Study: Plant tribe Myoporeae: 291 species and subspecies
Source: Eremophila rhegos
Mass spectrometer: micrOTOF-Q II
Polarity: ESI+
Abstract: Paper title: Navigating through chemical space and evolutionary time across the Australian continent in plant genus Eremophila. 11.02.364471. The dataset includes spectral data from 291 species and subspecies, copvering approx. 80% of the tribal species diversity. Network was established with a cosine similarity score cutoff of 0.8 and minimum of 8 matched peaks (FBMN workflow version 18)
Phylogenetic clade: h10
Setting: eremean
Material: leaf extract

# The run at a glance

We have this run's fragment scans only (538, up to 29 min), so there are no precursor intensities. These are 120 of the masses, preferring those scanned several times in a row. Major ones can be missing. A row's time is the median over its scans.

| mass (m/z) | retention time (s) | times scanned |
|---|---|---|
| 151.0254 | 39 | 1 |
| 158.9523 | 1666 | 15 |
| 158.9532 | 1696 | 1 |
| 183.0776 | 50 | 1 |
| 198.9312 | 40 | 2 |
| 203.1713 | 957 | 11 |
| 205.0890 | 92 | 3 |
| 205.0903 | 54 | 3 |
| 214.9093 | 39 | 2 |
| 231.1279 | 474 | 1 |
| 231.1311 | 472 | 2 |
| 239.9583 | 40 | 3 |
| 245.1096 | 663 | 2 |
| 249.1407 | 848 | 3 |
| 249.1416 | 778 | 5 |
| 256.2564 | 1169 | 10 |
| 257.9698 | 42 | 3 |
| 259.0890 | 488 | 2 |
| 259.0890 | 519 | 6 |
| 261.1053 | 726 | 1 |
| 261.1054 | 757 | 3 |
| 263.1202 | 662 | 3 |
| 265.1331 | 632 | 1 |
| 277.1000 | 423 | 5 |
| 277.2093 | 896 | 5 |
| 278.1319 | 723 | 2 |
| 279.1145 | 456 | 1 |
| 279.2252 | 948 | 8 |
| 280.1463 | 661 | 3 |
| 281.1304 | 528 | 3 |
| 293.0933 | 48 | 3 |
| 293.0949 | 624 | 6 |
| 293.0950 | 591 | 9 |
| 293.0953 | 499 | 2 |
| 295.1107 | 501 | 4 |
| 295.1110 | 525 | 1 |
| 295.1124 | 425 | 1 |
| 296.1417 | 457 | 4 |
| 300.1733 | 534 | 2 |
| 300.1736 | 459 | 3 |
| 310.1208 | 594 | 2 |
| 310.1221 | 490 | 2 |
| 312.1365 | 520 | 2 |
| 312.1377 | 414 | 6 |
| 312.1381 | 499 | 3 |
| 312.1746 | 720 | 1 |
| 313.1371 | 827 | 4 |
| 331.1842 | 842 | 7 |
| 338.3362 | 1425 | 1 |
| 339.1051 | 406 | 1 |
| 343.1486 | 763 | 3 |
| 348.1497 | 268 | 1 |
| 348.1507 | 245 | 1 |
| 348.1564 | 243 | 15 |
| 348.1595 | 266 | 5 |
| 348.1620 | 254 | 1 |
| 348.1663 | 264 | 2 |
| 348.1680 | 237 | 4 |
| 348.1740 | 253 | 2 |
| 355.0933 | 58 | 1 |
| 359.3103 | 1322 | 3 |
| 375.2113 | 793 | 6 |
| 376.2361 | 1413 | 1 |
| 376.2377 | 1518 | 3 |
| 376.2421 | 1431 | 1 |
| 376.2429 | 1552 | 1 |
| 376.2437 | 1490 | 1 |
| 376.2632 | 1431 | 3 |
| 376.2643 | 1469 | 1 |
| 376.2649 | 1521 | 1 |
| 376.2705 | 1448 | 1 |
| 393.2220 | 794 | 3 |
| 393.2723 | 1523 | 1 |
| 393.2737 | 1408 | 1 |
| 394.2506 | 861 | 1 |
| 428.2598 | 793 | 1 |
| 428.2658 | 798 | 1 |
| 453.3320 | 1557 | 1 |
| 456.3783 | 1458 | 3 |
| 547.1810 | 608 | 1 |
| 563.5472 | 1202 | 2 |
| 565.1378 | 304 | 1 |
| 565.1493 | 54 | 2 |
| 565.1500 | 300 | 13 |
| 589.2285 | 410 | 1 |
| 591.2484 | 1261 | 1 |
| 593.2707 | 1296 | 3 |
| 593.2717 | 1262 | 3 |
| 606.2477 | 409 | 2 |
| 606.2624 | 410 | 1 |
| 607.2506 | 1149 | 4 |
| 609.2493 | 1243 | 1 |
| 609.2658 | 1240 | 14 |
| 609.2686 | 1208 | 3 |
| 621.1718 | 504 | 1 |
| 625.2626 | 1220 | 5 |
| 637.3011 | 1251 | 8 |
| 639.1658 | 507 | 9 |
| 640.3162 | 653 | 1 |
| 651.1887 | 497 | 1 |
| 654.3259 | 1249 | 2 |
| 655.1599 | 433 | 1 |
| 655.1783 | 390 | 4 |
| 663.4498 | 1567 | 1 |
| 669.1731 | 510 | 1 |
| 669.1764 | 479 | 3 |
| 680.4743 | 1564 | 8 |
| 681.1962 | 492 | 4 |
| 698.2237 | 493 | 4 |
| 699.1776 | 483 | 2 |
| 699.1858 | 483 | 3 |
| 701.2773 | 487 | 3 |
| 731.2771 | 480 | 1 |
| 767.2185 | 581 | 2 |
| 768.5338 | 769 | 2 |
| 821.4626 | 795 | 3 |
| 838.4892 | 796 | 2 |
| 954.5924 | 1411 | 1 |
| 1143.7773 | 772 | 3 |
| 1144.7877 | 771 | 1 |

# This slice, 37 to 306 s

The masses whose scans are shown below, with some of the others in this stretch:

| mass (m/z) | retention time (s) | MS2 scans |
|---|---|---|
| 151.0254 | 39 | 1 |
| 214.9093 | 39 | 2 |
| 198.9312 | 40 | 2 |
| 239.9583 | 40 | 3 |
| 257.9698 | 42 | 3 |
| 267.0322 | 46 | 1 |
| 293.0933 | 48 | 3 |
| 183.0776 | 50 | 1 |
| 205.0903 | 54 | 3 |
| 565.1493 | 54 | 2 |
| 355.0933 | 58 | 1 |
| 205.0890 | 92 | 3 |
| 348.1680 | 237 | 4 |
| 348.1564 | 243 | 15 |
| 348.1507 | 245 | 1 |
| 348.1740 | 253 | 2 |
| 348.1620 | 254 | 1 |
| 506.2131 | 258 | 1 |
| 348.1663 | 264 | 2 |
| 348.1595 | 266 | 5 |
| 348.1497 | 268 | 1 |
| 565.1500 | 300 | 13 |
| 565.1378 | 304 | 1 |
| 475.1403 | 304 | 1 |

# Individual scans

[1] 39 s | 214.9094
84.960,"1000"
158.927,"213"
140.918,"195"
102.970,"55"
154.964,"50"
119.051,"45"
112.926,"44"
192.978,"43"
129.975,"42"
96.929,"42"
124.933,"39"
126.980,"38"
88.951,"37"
Reads as inorganic or metal-containing ion. (p = 0.80)

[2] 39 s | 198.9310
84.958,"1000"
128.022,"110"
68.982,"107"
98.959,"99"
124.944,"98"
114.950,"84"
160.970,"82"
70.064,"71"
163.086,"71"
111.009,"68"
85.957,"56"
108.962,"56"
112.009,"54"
Reads as inorganic or metal-containing ion. (p = 0.80)

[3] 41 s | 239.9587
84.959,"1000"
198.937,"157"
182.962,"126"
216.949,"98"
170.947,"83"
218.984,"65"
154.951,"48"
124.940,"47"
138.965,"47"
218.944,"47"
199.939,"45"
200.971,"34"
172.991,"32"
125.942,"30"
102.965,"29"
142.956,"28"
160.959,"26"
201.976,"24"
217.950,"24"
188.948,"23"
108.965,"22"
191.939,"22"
Reads as inorganic or metal-containing ion. (p = 0.80)

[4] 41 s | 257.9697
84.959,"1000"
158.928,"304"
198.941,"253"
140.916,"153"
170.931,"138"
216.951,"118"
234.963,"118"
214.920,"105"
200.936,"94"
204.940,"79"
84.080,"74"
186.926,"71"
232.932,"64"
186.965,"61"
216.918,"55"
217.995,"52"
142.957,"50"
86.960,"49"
Reads as inorganic or metal-containing ion. (p = 0.80)

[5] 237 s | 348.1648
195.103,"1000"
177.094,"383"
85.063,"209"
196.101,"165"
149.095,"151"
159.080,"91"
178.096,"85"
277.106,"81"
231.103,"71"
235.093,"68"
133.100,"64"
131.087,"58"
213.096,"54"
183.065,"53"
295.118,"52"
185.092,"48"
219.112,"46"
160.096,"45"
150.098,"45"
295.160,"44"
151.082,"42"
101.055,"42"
Likely formula C15H22O8 ([M+NH4]+, ion C15H26NO8+). (p = 0.89).
Peak formulas, by exact mass:
m/z 85.063 C5H9O+
m/z 133.100 C10H13+
m/z 149.095 C10H13O+ (C5H13NO7 lost)
m/z 159.080 C11H11O+
m/z 160.096 C7H14NO3+ (C8H12O5 lost)
m/z 183.065 C9H11O4+ (C6H15NO4 lost)
m/z 195.103 C11H15O3+ (C4H11NO5 lost)
m/z 213.096 C7H17O7+ (C8H9NO lost)
m/z 231.103 C14H15O3+
m/z 277.106 C15H17O5+
m/z 295.118 C15H19O6+ (2 H2O + NH3 lost)

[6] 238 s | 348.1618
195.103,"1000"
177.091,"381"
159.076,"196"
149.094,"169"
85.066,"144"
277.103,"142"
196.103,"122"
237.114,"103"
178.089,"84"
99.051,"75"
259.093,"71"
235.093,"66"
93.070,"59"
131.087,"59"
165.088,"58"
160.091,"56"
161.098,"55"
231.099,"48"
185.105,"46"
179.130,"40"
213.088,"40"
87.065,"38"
Likely formula C15H22O8 ([M+NH4]+, ion C15H26NO8+). This scan alone may not settle the call. (p = 0.86).
Peak formulas, by exact mass:
m/z 85.066 C5H9O+
m/z 93.070 C7H9+
m/z 161.098 C11H13O+
m/z 177.091 C11H13O2+
m/z 195.103 C11H15O3+ (C4H11NO5 lost)
m/z 213.088 C14H13O2+
m/z 231.099 C14H15O3+
m/z 235.093 C13H15O4+
m/z 237.114 C13H17O4+

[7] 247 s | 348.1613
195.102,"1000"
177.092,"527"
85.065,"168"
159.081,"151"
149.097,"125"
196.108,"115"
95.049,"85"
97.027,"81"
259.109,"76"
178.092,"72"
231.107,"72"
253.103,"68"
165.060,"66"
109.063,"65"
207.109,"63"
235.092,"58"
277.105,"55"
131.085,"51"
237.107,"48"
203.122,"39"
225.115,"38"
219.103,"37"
Likely formula C15H22O8 ([M+NH4]+, ion C15H26NO8+). This scan alone may not settle the call. (p = 0.75).
Peak formulas, by exact mass:
m/z 85.065 C5H9O+
m/z 95.049 C6H7O+
m/z 97.027 C5H5O2+
m/z 109.063 C7H9O+
m/z 131.085 C10H11+
m/z 149.097 C10H13O+ (C5H13NO7 lost)
m/z 159.081 C11H11O+
m/z 177.092 C11H13O2+
m/z 195.102 C11H15O3+ (C4H11NO5 lost)
m/z 277.105 C15H17O5+

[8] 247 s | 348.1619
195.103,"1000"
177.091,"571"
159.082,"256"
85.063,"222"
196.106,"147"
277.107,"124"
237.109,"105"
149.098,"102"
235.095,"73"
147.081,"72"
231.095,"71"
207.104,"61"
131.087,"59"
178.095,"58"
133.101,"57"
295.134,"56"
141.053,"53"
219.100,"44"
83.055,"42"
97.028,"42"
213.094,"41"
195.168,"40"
Likely formula C15H22O8 ([M+NH4]+, ion C15H26NO8+). This scan alone may not settle the call. (p = 0.76).
Peak formulas, by exact mass:
m/z 85.063 C5H9O+
m/z 97.028 C5H5O2+
m/z 131.087 C10H11+
m/z 133.101 C10H13+
m/z 141.053 C7H9O3+
m/z 147.081 C10H11O+
m/z 149.098 C10H13O+ (C5H13NO7 lost)
m/z 177.091 C11H13O2+
m/z 195.103 C11H15O3+ (C4H11NO5 lost)
m/z 219.100 C13H15O3+
m/z 235.095 C13H15O4+
m/z 277.107 C15H17O5+

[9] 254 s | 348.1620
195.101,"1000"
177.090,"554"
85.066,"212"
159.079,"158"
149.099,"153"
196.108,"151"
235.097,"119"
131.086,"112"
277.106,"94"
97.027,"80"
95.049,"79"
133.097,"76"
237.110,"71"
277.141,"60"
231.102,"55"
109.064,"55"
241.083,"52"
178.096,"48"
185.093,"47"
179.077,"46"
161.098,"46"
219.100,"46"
Likely formula C15H22O8 ([M+NH4]+, ion C15H26NO8+). This scan alone may not settle the call. (p = 0.80).
Peak formulas, by exact mass:
m/z 85.066 C5H9O+
m/z 95.049 C6H7O+
m/z 97.027 C5H5O2+
m/z 109.064 C7H9O+
m/z 131.086 C10H11+
m/z 159.079 C11H11O+
m/z 161.098 C11H13O+
m/z 177.090 C11H13O2+
m/z 195.101 C11H15O3+ (C4H11NO5 lost)
m/z 219.100 C13H15O3+
m/z 231.102 C14H15O3+
m/z 235.097 C13H15O4+
m/z 237.110 C13H17O4+
m/z 277.106 C15H17O5+

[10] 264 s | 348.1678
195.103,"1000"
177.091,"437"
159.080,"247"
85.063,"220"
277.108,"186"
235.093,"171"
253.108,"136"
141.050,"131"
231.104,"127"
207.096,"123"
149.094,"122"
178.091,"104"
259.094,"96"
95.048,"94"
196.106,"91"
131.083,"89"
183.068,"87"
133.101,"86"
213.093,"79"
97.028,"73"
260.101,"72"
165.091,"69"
Likely formula C15H22O8 ([M+NH4]+, ion C15H26NO8+). (p = 0.88).
Peak formulas, by exact mass:
m/z 85.063 C5H9O+
m/z 95.048 C6H7O+
m/z 97.028 C5H5O2+
m/z 131.083 C10H11+
m/z 133.101 C10H13+
m/z 159.080 C11H11O+
m/z 165.091 C10H13O2+ (C5H13NO6 lost)
m/z 177.091 C11H13O2+
m/z 195.103 C11H15O3+ (C4H11NO5 lost)
m/z 213.093 C14H13O2+
m/z 253.108 C13H17O5+
m/z 259.094 C15H15O4+
m/z 277.108 C15H17O5+

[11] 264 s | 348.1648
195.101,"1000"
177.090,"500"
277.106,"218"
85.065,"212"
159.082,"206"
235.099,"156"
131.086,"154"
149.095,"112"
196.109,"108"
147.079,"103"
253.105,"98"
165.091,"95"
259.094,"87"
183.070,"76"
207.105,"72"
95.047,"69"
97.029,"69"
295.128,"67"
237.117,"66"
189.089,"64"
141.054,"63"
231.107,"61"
Likely formula C15H22O8 ([M+NH4]+, ion C15H26NO8+). (p = 0.87).
Peak formulas, by exact mass:
m/z 85.065 C5H9O+
m/z 95.047 C6H7O+
m/z 97.029 C5H5O2+
m/z 131.086 C10H11+
m/z 141.054 C7H9O3+
m/z 147.079 C10H11O+
m/z 149.095 C10H13O+ (C5H13NO7 lost)
m/z 159.082 C11H11O+
m/z 165.091 C10H13O2+ (C5H13NO6 lost)
m/z 177.090 C11H13O2+
m/z 189.089 C12H13O2+
m/z 195.101 C11H15O3+ (C4H11NO5 lost)
m/z 235.099 C13H15O4+
m/z 253.105 C13H17O5+
m/z 259.094 C15H15O4+
m/z 277.106 C15H17O5+

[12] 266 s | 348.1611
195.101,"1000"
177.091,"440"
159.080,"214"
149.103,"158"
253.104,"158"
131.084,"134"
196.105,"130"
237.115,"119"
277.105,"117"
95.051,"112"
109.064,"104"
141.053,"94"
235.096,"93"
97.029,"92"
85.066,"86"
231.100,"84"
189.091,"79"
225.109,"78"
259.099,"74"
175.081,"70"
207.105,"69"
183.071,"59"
Likely formula C15H22O8 ([M+NH4]+, ion C15H26NO8+). This scan alone may not settle the call. (p = 0.85).
Peak formulas, by exact mass:
m/z 85.066 C5H9O+
m/z 95.051 C6H7O+
m/z 97.029 C5H5O2+
m/z 109.064 C7H9O+
m/z 131.084 C10H11+
m/z 141.053 C7H9O3+
m/z 159.080 C11H11O+
m/z 177.091 C11H13O2+
m/z 189.091 C12H13O2+
m/z 195.101 C11H15O3+ (C4H11NO5 lost)
m/z 225.109 C12H17O4+ (C3H9NO4 lost)
m/z 231.100 C14H15O3+
m/z 235.096 C13H15O4+
m/z 253.104 C13H17O5+
m/z 259.099 C15H15O4+
m/z 277.105 C15H17O5+

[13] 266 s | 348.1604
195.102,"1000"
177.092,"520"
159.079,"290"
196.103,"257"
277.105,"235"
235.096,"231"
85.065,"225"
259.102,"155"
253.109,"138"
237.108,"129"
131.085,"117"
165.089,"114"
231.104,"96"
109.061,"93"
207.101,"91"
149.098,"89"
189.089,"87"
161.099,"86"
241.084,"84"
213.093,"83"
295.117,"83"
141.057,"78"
Likely formula C15H22O8 ([M+NH4]+, ion C15H26NO8+). (p = 0.89).
Peak formulas, by exact mass:
m/z 85.065 C5H9O+
m/z 131.085 C10H11+
m/z 159.079 C11H11O+
m/z 165.089 C10H13O2+ (C5H13NO6 lost)
m/z 177.092 C11H13O2+
m/z 189.089 C12H13O2+
m/z 195.102 C11H15O3+ (C4H11NO5 lost)
m/z 207.101 C12H15O3+
m/z 213.093 C14H13O2+
m/z 235.096 C13H15O4+
m/z 253.109 C13H17O5+
m/z 277.105 C15H17O5+
m/z 295.117 C15H19O6+ (2 H2O + NH3 lost)

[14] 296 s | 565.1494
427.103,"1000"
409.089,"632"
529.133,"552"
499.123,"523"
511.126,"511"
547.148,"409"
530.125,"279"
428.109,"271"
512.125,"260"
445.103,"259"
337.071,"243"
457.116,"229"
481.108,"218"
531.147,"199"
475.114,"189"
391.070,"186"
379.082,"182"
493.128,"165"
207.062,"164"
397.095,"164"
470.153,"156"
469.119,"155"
[M+H]+ of C26H28O14; probably Isoschaftoside, O=c1cc(-c2ccc(O)cc2)oc2c(C3OC(CO)C(O)C(O)C3O)c(O)c(C3OCC(O)C(O)C3O)c(O)c12 or a near isomer. (p = 0.89).
Possible structures for C26H28O14 [M+H]+ (probability):
0.26 Isoschaftoside, O=c1cc(-c2ccc(O)cc2)oc2c(C3OC(CO)C(O)C(O)C3O)c(O)c(C3OCC(O)C(O)C3O)c(O)c12
0.25 Schaftoside, O=c1cc(-c2ccc(O)cc2)oc2c(C3OCC(O)C(O)C3O)c(O)c(C3OC(CO)C(O)C(O)C3O)c(O)c12
0.49 other
Peak formulas, by exact mass:
m/z 337.071 C19H13O6+
m/z 379.082 C14H19O12+ (C12H10O2 lost)
m/z 427.103 C22H19O9+ (C4H10O5 lost)
m/z 457.116 C23H21O10+ (C3H8O4 lost)
m/z 481.108 C25H21O10+
m/z 493.128 C23H25O12+ (C3H4O2 lost)
m/z 499.123 C25H23O11+
m/z 511.126 C26H23O11+ (3 H2O lost)
m/z 529.133 C26H25O12+ (2 H2O lost)
m/z 547.148 C26H27O13+ (H2O lost)

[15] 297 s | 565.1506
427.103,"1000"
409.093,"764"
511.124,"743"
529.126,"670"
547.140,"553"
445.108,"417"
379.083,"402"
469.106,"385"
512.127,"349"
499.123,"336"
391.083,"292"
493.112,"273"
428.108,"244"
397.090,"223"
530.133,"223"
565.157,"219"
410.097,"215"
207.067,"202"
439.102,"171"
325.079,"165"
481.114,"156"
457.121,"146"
Likely formula C26H28O14 ([M+H]+, ion C26H29O14+). This scan alone may not settle the call. (p = 0.87).
Peak formulas, by exact mass:
m/z 207.067 C11H11O4+
m/z 325.079 C11H17O11+
m/z 379.083 C14H19O12+ (C12H10O2 lost)
m/z 391.083 C15H19O12+ (C11H10O2 lost)
m/z 397.090 C21H17O8+ (C5H12O6 lost)
m/z 409.093 C15H21O13+ (C11H8O lost)
m/z 439.102 C23H19O9+
m/z 445.108 C22H21O10+ (C4H8O4 lost)
m/z 481.114 C25H21O10+
m/z 493.112 C26H21O10+
m/z 499.123 C25H23O11+
m/z 511.124 C26H23O11+ (3 H2O lost)
m/z 547.140 C26H27O13+ (H2O lost)
m/z 565.157 C26H29O14+ (precursor)

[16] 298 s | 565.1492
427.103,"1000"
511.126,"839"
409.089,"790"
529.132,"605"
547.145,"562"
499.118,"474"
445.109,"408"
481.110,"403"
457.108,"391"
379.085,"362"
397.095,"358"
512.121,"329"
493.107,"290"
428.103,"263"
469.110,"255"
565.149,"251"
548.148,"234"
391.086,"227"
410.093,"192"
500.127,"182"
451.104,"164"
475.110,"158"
Isoschaftoside, O=c1cc(-c2ccc(O)cc2)oc2c(C3OC(CO)C(O)C(O)C3O)c(O)c(C3OCC(O)C(O)C3O)c(O)c12 or a close isomer (C26H28O14, [M+H]+). (p = 0.93). Class: Flavonoids.
Possible structures for C26H28O14 [M+H]+ (probability):
0.27 Isoschaftoside, O=c1cc(-c2ccc(O)cc2)oc2c(C3OC(CO)C(O)C(O)C3O)c(O)c(C3OCC(O)C(O)C3O)c(O)c12
0.25 Schaftoside, O=c1cc(-c2ccc(O)cc2)oc2c(C3OCC(O)C(O)C3O)c(O)c(C3OC(CO)C(O)C(O)C3O)c(O)c12
0.48 other
Peak formulas, by exact mass:
m/z 379.085 C14H19O12+ (C12H10O2 lost)
m/z 391.086 C15H19O12+ (C11H10O2 lost)
m/z 445.109 C22H21O10+ (C4H8O4 lost)
m/z 457.108 C23H21O10+ (C3H8O4 lost)
m/z 469.110 C24H21O10+
m/z 475.110 C19H23O14+ (C7H6 lost)
m/z 481.110 C25H21O10+
m/z 493.107 C26H21O10+
m/z 499.118 C25H23O11+
m/z 511.126 C26H23O11+ (3 H2O lost)
m/z 529.132 C26H25O12+ (2 H2O lost)
m/z 547.145 C26H27O13+ (H2O lost)
m/z 565.149 C26H29O14+ (precursor)

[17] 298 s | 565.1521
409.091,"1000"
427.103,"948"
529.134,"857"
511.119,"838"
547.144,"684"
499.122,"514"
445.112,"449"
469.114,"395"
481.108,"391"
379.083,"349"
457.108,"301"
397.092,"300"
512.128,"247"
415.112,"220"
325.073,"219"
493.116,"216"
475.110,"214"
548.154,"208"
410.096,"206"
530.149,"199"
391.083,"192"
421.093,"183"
Likely formula C26H28O14 ([M+H]+, ion C26H29O14+). This scan alone may not settle the call. (p = 0.90).
Peak formulas, by exact mass:
m/z 379.083 C14H19O12+ (C12H10O2 lost)
m/z 391.083 C15H19O12+ (C11H10O2 lost)
m/z 397.092 C21H17O8+ (C5H12O6 lost)
m/z 427.103 C22H19O9+ (C4H10O5 lost)
m/z 445.112 C22H21O10+ (C4H8O4 lost)
m/z 457.108 C23H21O10+ (C3H8O4 lost)
m/z 469.114 C24H21O10+
m/z 475.110 C19H23O14+ (C7H6 lost)
m/z 481.108 C25H21O10+
m/z 493.116 C26H21O10+
m/z 499.122 C25H23O11+
m/z 511.119 C26H23O11+ (3 H2O lost)
m/z 529.134 C26H25O12+ (2 H2O lost)
m/z 547.144 C26H27O13+ (H2O lost)

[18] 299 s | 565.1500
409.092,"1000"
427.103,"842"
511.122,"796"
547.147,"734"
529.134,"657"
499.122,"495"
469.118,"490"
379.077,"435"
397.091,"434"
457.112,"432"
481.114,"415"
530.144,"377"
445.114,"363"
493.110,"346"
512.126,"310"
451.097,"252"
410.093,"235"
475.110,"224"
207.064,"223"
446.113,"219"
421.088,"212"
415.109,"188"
The ion is C26H29O14+. (p = 1.00). Class: Flavonoids.
Peak formulas, by exact mass:
m/z 207.064 C11H11O4+
m/z 397.091 C21H17O8+ (C5H12O6 lost)
m/z 415.109 C14H23O14+ (C12H6 lost)
m/z 421.088 C23H17O8+
m/z 445.114 C22H21O10+ (C4H8O4 lost)
m/z 451.097 C24H19O9+
m/z 457.112 C23H21O10+ (C3H8O4 lost)
m/z 469.118 C24H21O10+
m/z 475.110 C19H23O14+ (C7H6 lost)
m/z 481.114 C25H21O10+
m/z 493.110 C26H21O10+
m/z 499.122 C25H23O11+
m/z 511.122 C26H23O11+ (3 H2O lost)
m/z 529.134 C26H25O12+ (2 H2O lost)
m/z 547.147 C26H27O13+ (H2O lost)

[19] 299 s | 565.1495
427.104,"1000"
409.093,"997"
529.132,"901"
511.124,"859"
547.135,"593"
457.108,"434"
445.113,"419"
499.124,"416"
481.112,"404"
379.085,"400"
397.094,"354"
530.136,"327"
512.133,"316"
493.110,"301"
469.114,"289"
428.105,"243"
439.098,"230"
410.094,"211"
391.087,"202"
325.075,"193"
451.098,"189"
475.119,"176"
Likely formula C26H28O14 ([M+H]+, ion C26H29O14+). This scan alone may not settle the call. (p = 0.89).
Peak formulas, by exact mass:
m/z 325.075 C11H17O11+
m/z 379.085 C14H19O12+ (C12H10O2 lost)
m/z 391.087 C15H19O12+ (C11H10O2 lost)
m/z 409.093 C15H21O13+ (C11H8O lost)
m/z 439.098 C23H19O9+
m/z 445.113 C22H21O10+ (C4H8O4 lost)
m/z 451.098 C24H19O9+
m/z 457.108 C23H21O10+ (C3H8O4 lost)
m/z 469.114 C24H21O10+
m/z 475.119 C23H23O11+ (C3H6O3 lost)
m/z 481.112 C25H21O10+
m/z 493.110 C26H21O10+
m/z 499.124 C25H23O11+
m/z 511.124 C26H23O11+ (3 H2O lost)
m/z 529.132 C26H25O12+ (2 H2O lost)

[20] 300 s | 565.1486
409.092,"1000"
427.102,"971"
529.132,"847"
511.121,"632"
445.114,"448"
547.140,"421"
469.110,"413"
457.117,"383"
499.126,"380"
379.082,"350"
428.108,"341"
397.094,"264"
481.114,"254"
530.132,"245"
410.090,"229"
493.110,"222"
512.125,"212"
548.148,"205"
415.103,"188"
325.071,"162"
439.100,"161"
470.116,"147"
Likely formula C26H28O14 ([M+H]+, ion C26H29O14+). This scan alone may not settle the call. (p = 0.87).
Peak formulas, by exact mass:
m/z 325.071 C18H13O6+
m/z 427.102 C22H19O9+ (C4H10O5 lost)
m/z 439.100 C23H19O9+
m/z 445.114 C22H21O10+ (C4H8O4 lost)
m/z 457.117 C23H21O10+ (C3H8O4 lost)
m/z 469.110 C24H21O10+
m/z 481.114 C25H21O10+
m/z 493.110 C26H21O10+
m/z 499.126 C25H23O11+
m/z 511.121 C26H23O11+ (3 H2O lost)
m/z 529.132 C26H25O12+ (2 H2O lost)
m/z 547.140 C26H27O13+ (H2O lost)

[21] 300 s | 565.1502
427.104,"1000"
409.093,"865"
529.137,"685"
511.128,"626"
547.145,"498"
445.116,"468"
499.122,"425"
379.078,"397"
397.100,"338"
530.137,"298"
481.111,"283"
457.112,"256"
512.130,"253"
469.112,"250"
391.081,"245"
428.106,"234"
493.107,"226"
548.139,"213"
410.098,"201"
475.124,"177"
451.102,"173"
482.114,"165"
Likely formula C26H28O14 ([M+H]+, ion C26H29O14+). This scan alone may not settle the call. (p = 0.88).
Peak formulas, by exact mass:
m/z 397.100 C14H21O13+ (C12H8O lost)
m/z 409.093 C15H21O13+ (C11H8O lost)
m/z 445.116 C22H21O10+ (C4H8O4 lost)
m/z 451.102 C24H19O9+
m/z 457.112 C23H21O10+ (C3H8O4 lost)
m/z 469.112 C24H21O10+
m/z 475.124 C23H23O11+ (C3H6O3 lost)
m/z 481.111 C25H21O10+
m/z 493.107 C26H21O10+
m/z 499.122 C25H23O11+
m/z 511.128 C26H23O11+ (3 H2O lost)
m/z 529.137 C26H25O12+ (2 H2O lost)
m/z 547.145 C26H27O13+ (H2O lost)

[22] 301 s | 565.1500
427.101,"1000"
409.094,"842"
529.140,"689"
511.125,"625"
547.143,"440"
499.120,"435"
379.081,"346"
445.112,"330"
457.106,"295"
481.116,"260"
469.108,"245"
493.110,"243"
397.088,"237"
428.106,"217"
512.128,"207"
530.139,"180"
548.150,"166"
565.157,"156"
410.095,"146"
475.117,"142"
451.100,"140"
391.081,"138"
Likely formula C26H28O14 ([M+H]+, ion C26H29O14+). This scan alone may not settle the call. (p = 0.86).
Peak formulas, by exact mass:
m/z 397.088 C21H17O8+ (C5H12O6 lost)
m/z 409.094 C15H21O13+ (C11H8O lost)
m/z 427.101 C22H19O9+ (C4H10O5 lost)
m/z 445.112 C22H21O10+ (C4H8O4 lost)
m/z 451.100 C24H19O9+
m/z 469.108 C24H21O10+
m/z 475.117 C23H23O11+ (C3H6O3 lost)
m/z 481.116 C25H21O10+
m/z 493.110 C26H21O10+
m/z 499.120 C25H23O11+
m/z 511.125 C26H23O11+ (3 H2O lost)
m/z 547.143 C26H27O13+ (H2O lost)
m/z 565.157 C26H29O14+ (precursor)

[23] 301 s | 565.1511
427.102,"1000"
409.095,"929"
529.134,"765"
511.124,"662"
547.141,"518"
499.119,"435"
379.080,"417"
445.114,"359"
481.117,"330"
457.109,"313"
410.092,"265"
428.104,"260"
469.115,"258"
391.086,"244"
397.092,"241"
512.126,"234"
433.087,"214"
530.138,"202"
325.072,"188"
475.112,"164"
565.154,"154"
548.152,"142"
Likely formula C26H28O14 ([M+H]+, ion C26H29O14+). This scan alone may not settle the call. (p = 0.89).
Peak formulas, by exact mass:
m/z 325.072 C18H13O6+
m/z 391.086 C15H19O12+ (C11H10O2 lost)
m/z 397.092 C21H17O8+ (C5H12O6 lost)
m/z 409.095 C15H21O13+ (C11H8O lost)
m/z 427.102 C22H19O9+ (C4H10O5 lost)
m/z 433.087 C24H17O8+
m/z 445.114 C22H21O10+ (C4H8O4 lost)
m/z 457.109 C23H21O10+ (C3H8O4 lost)
m/z 469.115 C24H21O10+
m/z 475.112 C19H23O14+ (C7H6 lost)
m/z 481.117 C25H21O10+
m/z 499.119 C25H23O11+
m/z 511.124 C26H23O11+ (3 H2O lost)
m/z 529.134 C26H25O12+ (2 H2O lost)
m/z 547.141 C26H27O13+ (H2O lost)
m/z 565.154 C26H29O14+ (precursor)

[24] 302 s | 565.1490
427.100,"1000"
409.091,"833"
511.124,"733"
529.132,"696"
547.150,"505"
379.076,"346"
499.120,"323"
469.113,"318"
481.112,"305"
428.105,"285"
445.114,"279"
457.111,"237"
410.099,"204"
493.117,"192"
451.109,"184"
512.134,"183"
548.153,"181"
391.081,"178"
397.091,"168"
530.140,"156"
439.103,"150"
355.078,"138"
Likely formula C26H28O14 ([M+H]+, ion C26H29O14+). This scan alone may not settle the call. (p = 0.89).
Peak formulas, by exact mass:
m/z 355.078 C19H15O7+
m/z 397.091 C21H17O8+ (C5H12O6 lost)
m/z 427.100 C22H19O9+ (C4H10O5 lost)
m/z 445.114 C22H21O10+ (C4H8O4 lost)
m/z 451.109 C17H23O14+ (C9H6 lost)
m/z 457.111 C23H21O10+ (C3H8O4 lost)
m/z 469.113 C24H21O10+
m/z 481.112 C25H21O10+
m/z 493.117 C26H21O10+
m/z 499.120 C25H23O11+
m/z 511.124 C26H23O11+ (3 H2O lost)
m/z 529.132 C26H25O12+ (2 H2O lost)
m/z 547.150 C26H27O13+ (H2O lost)

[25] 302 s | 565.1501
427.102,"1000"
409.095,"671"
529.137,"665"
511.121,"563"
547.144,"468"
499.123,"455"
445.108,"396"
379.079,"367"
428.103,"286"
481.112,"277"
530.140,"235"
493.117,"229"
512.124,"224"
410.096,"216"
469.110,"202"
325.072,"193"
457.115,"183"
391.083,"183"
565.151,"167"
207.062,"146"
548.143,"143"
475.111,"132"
Isoschaftoside, O=c1cc(-c2ccc(O)cc2)oc2c(C3OC(CO)C(O)C(O)C3O)c(O)c(C3OCC(O)C(O)C3O)c(O)c12 or a close isomer (C26H28O14, [M+H]+). (p = 0.95).
Possible structures for C26H28O14 [M+H]+ (probability):
0.28 Isoschaftoside, O=c1cc(-c2ccc(O)cc2)oc2c(C3OC(CO)C(O)C(O)C3O)c(O)c(C3OCC(O)C(O)C3O)c(O)c12
0.25 Schaftoside, O=c1cc(-c2ccc(O)cc2)oc2c(C3OCC(O)C(O)C3O)c(O)c(C3OC(CO)C(O)C(O)C3O)c(O)c12
0.47 other
Peak formulas, by exact mass:
m/z 325.072 C18H13O6+
m/z 391.083 C15H19O12+ (C11H10O2 lost)
m/z 409.095 C15H21O13+ (C11H8O lost)
m/z 427.102 C22H19O9+ (C4H10O5 lost)
m/z 445.108 C22H21O10+ (C4H8O4 lost)
m/z 457.115 C23H21O10+ (C3H8O4 lost)
m/z 469.110 C24H21O10+
m/z 475.111 C19H23O14+ (C7H6 lost)
m/z 481.112 C25H21O10+
m/z 493.117 C26H21O10+
m/z 499.123 C25H23O11+
m/z 511.121 C26H23O11+ (3 H2O lost)
m/z 529.137 C26H25O12+ (2 H2O lost)
m/z 547.144 C26H27O13+ (H2O lost)
m/z 565.151 C26H29O14+ (precursor)

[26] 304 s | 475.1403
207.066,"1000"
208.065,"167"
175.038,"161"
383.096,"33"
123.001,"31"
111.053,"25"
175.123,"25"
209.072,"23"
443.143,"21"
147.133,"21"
Likely formula C20H26O13 ([M+H]+, ion C20H27O13+). This scan alone may not settle the call. (p = 0.77).
Possible structures for C20H26O13 [M+H]+ (probability):
0.13 COc1cc(C=CC(=O)OCC(O)COC2OC(C(=O)O)C(O)C(O)C2O)cc(OC)c1O (in silico)
0.87 other
Peak formulas, by exact mass:
m/z 175.038 C10H7O3+
m/z 207.066 C11H11O4+

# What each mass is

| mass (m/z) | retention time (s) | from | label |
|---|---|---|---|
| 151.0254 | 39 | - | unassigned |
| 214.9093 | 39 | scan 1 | probably an inorganic or metal-containing ion |
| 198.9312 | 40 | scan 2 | probably an inorganic or metal-containing ion |
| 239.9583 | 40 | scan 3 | probably an inorganic or metal-containing ion |
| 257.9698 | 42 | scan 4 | probably an inorganic or metal-containing ion |
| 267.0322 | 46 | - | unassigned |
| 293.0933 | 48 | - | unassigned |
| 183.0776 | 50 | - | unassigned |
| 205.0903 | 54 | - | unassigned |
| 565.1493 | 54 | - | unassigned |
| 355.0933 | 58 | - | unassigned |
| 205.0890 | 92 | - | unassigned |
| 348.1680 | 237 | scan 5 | probably C15H22O8 [M+NH4]+ |
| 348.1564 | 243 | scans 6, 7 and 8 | probably C15H22O8 [M+NH4]+ |
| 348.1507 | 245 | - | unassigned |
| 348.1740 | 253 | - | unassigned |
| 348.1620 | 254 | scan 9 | probably C15H22O8 [M+NH4]+ |
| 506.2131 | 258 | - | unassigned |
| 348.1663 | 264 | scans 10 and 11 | probably C15H22O8 [M+NH4]+ |
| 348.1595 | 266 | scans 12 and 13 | probably C15H22O8 [M+NH4]+ |
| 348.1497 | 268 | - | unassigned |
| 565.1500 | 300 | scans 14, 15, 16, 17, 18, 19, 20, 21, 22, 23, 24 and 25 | likely Isoschaftoside or an isomer, C26H28O14 [M+H]+ |
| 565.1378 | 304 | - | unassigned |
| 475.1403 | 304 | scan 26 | probably C20H26O13 [M+H]+ |